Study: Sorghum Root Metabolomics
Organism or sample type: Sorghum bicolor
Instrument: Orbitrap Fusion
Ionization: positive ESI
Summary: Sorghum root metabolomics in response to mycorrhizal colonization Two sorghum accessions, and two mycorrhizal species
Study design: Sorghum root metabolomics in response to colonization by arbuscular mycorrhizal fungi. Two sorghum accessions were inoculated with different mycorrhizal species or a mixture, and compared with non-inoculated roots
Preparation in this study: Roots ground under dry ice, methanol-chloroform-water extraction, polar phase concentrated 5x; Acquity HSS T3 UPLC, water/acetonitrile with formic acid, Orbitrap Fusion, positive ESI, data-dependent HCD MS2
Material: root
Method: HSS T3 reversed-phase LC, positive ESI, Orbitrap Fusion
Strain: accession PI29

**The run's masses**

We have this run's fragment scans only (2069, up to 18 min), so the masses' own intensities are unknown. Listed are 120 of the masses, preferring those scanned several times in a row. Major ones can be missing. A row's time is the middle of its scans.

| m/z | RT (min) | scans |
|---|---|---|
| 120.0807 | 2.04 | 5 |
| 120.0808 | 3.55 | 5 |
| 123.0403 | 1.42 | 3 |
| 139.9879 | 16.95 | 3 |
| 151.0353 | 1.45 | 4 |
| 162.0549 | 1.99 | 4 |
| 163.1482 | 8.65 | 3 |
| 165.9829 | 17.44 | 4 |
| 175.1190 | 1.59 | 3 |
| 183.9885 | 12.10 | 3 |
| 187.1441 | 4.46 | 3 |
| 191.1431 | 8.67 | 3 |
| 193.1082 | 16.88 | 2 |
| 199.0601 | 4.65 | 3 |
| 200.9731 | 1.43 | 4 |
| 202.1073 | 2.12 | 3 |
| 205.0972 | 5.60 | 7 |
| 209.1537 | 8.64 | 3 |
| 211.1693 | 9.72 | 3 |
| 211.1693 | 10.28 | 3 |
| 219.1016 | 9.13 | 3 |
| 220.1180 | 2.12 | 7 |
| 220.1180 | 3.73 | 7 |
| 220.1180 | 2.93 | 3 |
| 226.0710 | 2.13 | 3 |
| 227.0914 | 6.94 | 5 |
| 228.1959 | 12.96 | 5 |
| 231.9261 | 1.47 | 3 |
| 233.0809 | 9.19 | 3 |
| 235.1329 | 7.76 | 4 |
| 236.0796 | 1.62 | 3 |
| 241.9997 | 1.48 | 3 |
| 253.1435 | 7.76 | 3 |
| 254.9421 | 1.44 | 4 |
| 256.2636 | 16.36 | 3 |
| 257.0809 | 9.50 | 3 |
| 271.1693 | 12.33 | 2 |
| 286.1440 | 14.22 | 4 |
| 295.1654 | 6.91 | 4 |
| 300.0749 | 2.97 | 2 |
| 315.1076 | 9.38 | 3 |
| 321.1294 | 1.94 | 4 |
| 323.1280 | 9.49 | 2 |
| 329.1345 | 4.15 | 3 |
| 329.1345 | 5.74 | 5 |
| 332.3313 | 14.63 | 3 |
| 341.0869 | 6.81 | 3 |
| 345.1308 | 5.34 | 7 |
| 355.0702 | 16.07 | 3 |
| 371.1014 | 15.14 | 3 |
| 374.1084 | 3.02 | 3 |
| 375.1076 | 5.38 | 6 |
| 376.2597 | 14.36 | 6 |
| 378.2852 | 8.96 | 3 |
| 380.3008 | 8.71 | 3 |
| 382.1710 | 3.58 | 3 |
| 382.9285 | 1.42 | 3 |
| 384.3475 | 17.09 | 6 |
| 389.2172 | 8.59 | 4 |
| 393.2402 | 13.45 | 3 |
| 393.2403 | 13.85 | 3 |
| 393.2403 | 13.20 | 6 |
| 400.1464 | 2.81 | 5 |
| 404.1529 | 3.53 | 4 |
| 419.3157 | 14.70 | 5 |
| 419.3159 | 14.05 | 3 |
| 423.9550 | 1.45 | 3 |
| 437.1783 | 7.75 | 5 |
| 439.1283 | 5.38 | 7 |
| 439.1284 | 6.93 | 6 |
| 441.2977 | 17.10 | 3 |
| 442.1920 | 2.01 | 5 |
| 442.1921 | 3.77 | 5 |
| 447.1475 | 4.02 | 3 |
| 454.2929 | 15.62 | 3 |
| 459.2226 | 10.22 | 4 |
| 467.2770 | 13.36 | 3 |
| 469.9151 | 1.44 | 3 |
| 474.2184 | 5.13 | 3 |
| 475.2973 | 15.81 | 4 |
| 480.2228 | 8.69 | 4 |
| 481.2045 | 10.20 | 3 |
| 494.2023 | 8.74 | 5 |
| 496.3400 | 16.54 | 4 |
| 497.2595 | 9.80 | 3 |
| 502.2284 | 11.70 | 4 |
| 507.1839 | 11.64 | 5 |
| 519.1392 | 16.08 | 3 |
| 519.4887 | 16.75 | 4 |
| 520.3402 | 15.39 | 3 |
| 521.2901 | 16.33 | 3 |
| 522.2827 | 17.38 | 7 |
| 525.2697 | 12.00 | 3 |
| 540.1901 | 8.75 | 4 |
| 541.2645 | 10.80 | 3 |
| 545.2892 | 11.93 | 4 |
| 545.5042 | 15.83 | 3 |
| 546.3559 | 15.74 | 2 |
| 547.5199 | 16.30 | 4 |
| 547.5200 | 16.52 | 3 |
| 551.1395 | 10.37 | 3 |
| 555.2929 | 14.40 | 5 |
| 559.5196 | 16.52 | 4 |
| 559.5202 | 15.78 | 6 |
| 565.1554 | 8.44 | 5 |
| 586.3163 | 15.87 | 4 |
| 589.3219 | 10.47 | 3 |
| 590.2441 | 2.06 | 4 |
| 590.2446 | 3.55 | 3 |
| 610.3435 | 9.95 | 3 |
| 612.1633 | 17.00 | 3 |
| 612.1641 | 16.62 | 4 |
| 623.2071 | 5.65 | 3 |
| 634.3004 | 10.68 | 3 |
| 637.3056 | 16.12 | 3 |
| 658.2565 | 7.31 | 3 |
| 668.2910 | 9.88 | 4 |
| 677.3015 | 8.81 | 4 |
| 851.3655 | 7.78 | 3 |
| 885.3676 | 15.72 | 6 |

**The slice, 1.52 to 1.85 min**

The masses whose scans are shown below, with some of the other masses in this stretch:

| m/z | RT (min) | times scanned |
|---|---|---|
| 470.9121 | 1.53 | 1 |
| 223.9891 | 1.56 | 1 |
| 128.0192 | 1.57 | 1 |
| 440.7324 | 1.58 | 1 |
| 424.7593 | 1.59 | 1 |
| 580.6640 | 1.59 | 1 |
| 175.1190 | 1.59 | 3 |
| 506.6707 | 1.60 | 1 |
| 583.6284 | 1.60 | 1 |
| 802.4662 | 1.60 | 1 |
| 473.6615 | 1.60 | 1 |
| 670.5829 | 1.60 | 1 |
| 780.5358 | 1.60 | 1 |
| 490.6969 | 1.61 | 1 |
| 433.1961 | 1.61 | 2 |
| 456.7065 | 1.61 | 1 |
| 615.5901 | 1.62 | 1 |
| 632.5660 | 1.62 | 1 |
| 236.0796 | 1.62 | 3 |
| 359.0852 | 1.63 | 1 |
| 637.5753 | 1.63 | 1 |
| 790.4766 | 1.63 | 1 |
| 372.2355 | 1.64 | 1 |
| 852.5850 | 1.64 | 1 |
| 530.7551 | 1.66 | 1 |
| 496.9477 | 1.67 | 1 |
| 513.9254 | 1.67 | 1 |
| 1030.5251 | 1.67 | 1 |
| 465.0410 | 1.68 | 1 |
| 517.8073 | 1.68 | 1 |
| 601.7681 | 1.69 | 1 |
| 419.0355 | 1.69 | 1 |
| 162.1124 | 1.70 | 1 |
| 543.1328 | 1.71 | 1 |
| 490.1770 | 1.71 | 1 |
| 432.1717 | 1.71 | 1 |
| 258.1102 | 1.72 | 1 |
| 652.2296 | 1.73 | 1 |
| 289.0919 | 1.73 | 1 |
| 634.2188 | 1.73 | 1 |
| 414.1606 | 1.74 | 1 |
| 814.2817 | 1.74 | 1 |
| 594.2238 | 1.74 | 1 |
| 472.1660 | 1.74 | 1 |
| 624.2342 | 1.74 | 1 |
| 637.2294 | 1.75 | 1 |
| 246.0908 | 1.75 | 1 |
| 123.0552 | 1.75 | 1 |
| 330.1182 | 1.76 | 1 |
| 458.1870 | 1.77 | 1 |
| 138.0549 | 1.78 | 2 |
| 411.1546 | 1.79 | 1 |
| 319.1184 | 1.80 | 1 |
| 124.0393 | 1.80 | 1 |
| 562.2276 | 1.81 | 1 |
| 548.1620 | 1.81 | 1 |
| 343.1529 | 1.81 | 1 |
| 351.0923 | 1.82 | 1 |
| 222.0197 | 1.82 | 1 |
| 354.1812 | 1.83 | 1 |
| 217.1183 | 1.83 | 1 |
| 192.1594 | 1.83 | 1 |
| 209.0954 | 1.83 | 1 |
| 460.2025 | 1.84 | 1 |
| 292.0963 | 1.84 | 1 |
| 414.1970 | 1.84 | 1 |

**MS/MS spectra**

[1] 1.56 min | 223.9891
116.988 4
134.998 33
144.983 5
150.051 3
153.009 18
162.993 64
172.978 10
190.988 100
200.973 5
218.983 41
Likely calcium adduct ion: CaC10H4N2O2+.

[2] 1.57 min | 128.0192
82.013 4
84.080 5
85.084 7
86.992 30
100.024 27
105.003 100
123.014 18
Likely magnesium adduct ion: MgC3H6NO3+.

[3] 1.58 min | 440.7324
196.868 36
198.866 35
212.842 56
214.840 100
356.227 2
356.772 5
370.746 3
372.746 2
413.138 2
Likely inorganic or metal-containing ion.

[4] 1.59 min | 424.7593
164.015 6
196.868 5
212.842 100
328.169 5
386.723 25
Likely inorganic or metal-containing ion.

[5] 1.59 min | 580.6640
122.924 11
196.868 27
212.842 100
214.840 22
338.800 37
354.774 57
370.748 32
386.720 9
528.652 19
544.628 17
Likely inorganic or metal-containing ion.

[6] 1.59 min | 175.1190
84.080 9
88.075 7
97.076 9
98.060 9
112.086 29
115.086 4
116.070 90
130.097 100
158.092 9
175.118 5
Best structure, with high confidence: Arginine, NC(N)=NCCCC(N)C(=O)O (C6H14N4O2, [M+H]+).
Structure candidates for C6H14N4O2 [M+H]+, most likely first: Arginine, NC(N)=NCCCC(N)C(=O)O 91%; not listed 9%
Fragment ions: 84.080: C5H10N+ (loss of CH5N3O2); 88.075: C4H10NO+ (loss of C2H5N3O); 97.076: C5H9N2+ (loss of CH6N2O2); 98.060: C5H8NO+ (loss of CH7N3O); 112.086: C5H10N3+ (loss of CH5NO2); 116.070: C5H10NO2+ (loss of CH5N3); 130.097: C5H12N3O+ (loss of CH3NO); 158.092: C6H12N3O2+ (loss of NH3); 175.118: C6H15N4O2+ (precursor)

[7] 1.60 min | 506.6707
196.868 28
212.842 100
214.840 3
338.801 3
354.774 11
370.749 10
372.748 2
Likely inorganic or metal-containing ion.

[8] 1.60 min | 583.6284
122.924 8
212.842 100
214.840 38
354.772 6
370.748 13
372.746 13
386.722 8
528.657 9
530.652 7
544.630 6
Likely inorganic or metal-containing ion.

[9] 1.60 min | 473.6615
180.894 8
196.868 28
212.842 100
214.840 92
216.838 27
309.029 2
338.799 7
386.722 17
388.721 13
Likely inorganic or metal-containing ion.

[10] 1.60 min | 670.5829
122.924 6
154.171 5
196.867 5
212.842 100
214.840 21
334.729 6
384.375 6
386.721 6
Likely inorganic or metal-containing ion.

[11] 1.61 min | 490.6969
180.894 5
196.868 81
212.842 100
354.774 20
Likely inorganic or metal-containing ion.

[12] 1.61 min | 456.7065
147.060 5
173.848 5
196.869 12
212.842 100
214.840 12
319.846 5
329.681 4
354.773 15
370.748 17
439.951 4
Likely inorganic or metal-containing ion.

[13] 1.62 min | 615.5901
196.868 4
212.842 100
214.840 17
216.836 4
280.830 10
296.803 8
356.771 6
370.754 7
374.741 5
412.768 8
Likely inorganic or metal-containing ion.

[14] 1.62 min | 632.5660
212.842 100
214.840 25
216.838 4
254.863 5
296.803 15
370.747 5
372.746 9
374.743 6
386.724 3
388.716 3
Likely inorganic or metal-containing ion.

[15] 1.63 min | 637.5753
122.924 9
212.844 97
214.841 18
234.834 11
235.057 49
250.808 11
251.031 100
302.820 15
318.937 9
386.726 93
Likely inorganic or metal-containing ion.

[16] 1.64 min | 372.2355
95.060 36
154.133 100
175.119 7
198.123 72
Low-mass fragments fit 154.133 C8H16N3+, 95.060 C5H7N2+. Candidate ion formulas, none certain: C15H30N7O4+ 0.11. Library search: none.

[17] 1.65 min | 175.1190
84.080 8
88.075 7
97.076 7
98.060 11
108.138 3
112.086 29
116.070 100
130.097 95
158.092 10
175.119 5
Best structure, with high confidence: Arginine, NC(N)=NCCCC(N)C(=O)O (C6H14N4O2, [M+H]+).
Structure candidates for C6H14N4O2 [M+H]+, most likely first: Arginine, NC(N)=NCCCC(N)C(=O)O 91%; not listed 9%
Fragment ions: 84.080: C5H10N+ (loss of CH5N3O2); 88.075: C4H10NO+ (loss of C2H5N3O); 97.076: C5H9N2+ (loss of CH6N2O2); 98.060: C5H8NO+ (loss of CH7N3O); 112.086: C5H10N3+ (loss of CH5NO2); 116.070: C5H10NO2+ (loss of CH5N3); 130.097: C5H12N3O+ (loss of CH3NO); 158.092: C6H12N3O2+ (loss of NH3); 175.119: C6H15N4O2+ (precursor)

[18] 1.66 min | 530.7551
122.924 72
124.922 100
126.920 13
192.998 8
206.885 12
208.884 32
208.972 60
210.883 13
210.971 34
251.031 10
Likely inorganic or metal-containing ion.

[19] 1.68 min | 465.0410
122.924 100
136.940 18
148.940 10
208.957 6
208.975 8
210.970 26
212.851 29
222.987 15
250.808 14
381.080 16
Likely inorganic or metal-containing ion.

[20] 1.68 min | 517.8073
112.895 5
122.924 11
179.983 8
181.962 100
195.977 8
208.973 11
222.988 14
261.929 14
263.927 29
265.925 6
Likely inorganic or metal-containing ion.

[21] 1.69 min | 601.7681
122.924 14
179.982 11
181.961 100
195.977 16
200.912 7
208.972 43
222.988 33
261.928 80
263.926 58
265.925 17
Likely inorganic or metal-containing ion.

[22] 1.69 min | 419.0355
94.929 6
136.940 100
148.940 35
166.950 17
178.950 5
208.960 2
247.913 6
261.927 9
Likely inorganic or metal-containing ion.

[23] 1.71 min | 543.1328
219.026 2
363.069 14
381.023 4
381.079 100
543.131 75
Ion formula probably C21H28NaO15+.
Fragment ions: 381.079: C15H18NaO10+; 543.131: C21H28NaO15+ (precursor)

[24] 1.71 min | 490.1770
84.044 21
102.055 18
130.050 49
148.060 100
Likely magnesium adduct ion: MgC17H30N4O11+.

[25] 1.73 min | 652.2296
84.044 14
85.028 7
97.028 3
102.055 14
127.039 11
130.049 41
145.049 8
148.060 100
Ion formula probably C23H42NO20+. This ion alone may not settle the call.
Fragment ions: 84.044: C4H6NO+; 85.028: C4H5O2+; 102.055: C4H8NO2+; 127.039: C6H7O3+; 130.049: C5H8NO3+; 145.049: C6H9O4+; 148.060: C5H10NO4+

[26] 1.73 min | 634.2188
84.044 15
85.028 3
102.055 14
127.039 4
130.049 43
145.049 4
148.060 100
Ion formula probably C23H40NO19+.
Fragment ions: 84.044: C4H6NO+; 102.055: C4H8NO2+; 127.039: C6H7O3+; 130.049: C5H8NO3+; 145.049: C6H9O4+; 148.060: C5H10NO4+

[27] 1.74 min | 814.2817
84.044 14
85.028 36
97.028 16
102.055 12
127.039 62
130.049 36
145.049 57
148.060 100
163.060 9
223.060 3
Low-mass fragments fit 163.060 C6H11O5+, 148.060 C5H10NO4+, 145.049 C6H9O4+, 130.049 C5H8NO3+, 127.039 C6H7O3+, 102.055 C4H8NO2+, 97.028 C5H5O2+, 85.028 C4H5O2+, 84.044 C4H6NO+. No formula scored well. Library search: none.

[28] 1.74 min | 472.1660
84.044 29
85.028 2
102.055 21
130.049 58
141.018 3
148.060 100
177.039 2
Ion formula probably C17H30NO14+.
Fragment ions: 84.044: C4H6NO+; 102.055: C4H8NO2+; 130.049: C5H8NO3+; 148.060: C5H10NO4+

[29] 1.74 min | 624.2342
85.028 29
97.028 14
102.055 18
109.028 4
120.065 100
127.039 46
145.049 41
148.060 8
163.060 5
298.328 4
Low-mass fragments fit 148.060 C5H10NO4+, 145.049 C6H9O4+, 127.039 C6H7O3+, 120.065 C4H10NO3+, 102.055 C4H8NO2+, 97.028 C5H5O2+, 85.028 C4H5O2+. Candidate ion formulas, none certain: C35H34N3O8+ 0.21. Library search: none.

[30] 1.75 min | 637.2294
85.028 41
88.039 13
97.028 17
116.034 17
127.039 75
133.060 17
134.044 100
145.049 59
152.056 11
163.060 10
Low-mass fragments fit 163.060 C6H11O5+, 145.049 C6H9O4+, 127.039 C6H7O3+, 116.034 C4H6NO3+, 97.028 C5H5O2+, 88.039 C3H6NO2+, 85.028 C4H5O2+. Candidate ion formulas, none certain: C35H33N4O8+ 0.21. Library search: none.

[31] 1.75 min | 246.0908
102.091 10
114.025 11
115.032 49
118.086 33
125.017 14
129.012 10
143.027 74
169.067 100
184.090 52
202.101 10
Likely formula C9H15N3O3S ([M+H]+, ion C9H16N3O3S+). Class: Carboxylic acids and derivatives.
Structure candidates for C9H15N3O3S [M+H]+, most likely first: C[N+](C)(C)C(C(=O)[O-])C(O)c1c[nH]c(=S)[nH]1 53%; not listed 47%
Fragment ions: 102.091: C5H12NO+; 115.032: C4H7N2S+; 118.086: C5H12NO2+; 125.017: C5H5N2S+; 129.012: C4H5N2OS+; 143.027: C5H7N2OS+; 184.090: C8H14N3S+ (loss of CH2O3); 202.101: C8H16N3OS+ (loss of CO2)

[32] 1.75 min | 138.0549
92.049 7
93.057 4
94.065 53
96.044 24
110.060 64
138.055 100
Ion formula C7H8NO2+; adduct and structure open. Class: Pyridines and derivatives.
Fragment ions: 92.049: C6H6N+ (loss of CH2O2); 94.065: C6H8N+ (loss of CO2); 96.044: C5H6NO+ (loss of C2H2O); 110.060: C6H8NO+ (loss of CO); 138.055: C7H8NO2+ (precursor)

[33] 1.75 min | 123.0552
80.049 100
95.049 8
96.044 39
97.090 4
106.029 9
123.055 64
[M+H]+ of C6H6N2O, probably Nicotinamide, NC(=O)c1cccnc1. Class: Pyridines and derivatives.
Structure candidates for C6H6N2O [M+H]+, most likely first: Nicotinamide, NC(=O)c1cccnc1 87%; not listed 13%
Fragment ions: 80.049: C5H6N+ (loss of HNCO); 96.044: C5H6NO+ (loss of HCN); 106.029: C6H4NO+ (loss of NH3); 123.055: C6H7N2O+ (precursor)

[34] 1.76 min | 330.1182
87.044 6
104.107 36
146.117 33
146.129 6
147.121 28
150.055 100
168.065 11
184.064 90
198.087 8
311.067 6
Ion formula probably C14H20NO8+.
Fragment ions: 87.044: C4H7O2+; 104.107: C5H14NO+; 146.117: C7H16NO2+; 150.055: C8H8NO2+; 168.065: C8H10NO3+

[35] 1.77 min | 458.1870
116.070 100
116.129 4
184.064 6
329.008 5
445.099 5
Ion formula probably C17H32NO13+.
Structure candidates for C17H31NO13 [M+H]+, most likely first: CC(C)(OCC1OC(OC2OC(CO)C(O)C(O)C2O)C(O)C(O)C1O)C(N)C(=O)O 24%; not listed 76%
Fragment ions: 116.070: C5H10NO2+

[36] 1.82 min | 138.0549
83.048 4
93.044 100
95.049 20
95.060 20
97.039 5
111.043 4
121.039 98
Ion formula probably C7H8NO2+. Much of the strong signal is not assigned to this ion.

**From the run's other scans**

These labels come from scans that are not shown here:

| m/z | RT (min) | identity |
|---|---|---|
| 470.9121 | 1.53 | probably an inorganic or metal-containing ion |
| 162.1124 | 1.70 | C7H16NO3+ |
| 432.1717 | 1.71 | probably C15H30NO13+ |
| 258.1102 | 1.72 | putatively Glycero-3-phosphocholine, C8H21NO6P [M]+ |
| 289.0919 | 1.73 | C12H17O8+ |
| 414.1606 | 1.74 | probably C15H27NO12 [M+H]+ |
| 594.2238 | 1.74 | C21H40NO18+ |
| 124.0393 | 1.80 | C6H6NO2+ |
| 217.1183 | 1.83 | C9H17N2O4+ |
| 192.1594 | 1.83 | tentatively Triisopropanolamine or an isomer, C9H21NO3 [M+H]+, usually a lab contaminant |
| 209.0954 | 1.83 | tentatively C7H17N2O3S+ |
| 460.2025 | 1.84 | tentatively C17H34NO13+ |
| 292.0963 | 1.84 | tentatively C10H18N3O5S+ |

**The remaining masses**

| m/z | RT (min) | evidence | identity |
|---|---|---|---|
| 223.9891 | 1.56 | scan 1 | probably a calcium adduct ion |
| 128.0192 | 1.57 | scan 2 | probably a magnesium adduct ion |
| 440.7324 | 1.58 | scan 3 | probably an inorganic or metal-containing ion |
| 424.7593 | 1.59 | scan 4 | probably an inorganic or metal-containing ion |
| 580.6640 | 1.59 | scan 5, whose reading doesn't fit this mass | no label |
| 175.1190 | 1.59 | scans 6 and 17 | Arginine, C6H14N4O2 [M+H]+ |
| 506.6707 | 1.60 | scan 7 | probably an inorganic or metal-containing ion |
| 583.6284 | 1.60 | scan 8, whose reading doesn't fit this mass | no label |
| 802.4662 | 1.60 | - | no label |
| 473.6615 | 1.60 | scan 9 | probably an inorganic or metal-containing ion |
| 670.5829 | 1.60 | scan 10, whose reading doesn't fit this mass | no label |
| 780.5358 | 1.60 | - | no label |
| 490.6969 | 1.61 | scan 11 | probably an inorganic or metal-containing ion |
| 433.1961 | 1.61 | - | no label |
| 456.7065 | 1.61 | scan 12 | probably an inorganic or metal-containing ion |
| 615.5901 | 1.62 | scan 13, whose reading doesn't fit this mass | no label |
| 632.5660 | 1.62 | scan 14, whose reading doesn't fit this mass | no label |
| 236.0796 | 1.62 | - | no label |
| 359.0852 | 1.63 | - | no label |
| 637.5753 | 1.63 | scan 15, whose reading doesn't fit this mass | no label |
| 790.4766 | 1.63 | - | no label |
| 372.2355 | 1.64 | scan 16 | no label |
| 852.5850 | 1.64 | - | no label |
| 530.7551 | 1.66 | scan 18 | probably an inorganic or metal-containing ion |
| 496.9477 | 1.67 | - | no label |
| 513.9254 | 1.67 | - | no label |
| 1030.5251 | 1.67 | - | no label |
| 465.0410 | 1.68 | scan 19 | probably an inorganic or metal-containing ion |
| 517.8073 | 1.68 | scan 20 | probably an inorganic or metal-containing ion |
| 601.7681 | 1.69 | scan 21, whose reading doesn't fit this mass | no label |
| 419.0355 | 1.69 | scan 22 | probably an inorganic or metal-containing ion |
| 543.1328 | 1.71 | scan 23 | tentatively C21H28NaO15+ |
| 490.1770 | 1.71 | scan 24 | probably a magnesium adduct ion |
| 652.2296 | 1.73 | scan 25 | tentatively C23H42NO20+ |
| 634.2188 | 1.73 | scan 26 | tentatively C23H40NO19+ |
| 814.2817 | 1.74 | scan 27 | no label |
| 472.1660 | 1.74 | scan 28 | tentatively C17H30NO14+ |
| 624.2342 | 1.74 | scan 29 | no label |
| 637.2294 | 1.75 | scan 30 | no label |
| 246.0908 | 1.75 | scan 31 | probably C9H15N3O3S [M+H]+ |
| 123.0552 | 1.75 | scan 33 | likely Nicotinamide, C6H6N2O [M+H]+ |
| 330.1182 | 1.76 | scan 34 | tentatively C14H20NO8+ |
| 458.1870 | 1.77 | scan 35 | tentatively C17H32NO13+ |
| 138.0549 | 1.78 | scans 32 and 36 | C7H8NO2+ |
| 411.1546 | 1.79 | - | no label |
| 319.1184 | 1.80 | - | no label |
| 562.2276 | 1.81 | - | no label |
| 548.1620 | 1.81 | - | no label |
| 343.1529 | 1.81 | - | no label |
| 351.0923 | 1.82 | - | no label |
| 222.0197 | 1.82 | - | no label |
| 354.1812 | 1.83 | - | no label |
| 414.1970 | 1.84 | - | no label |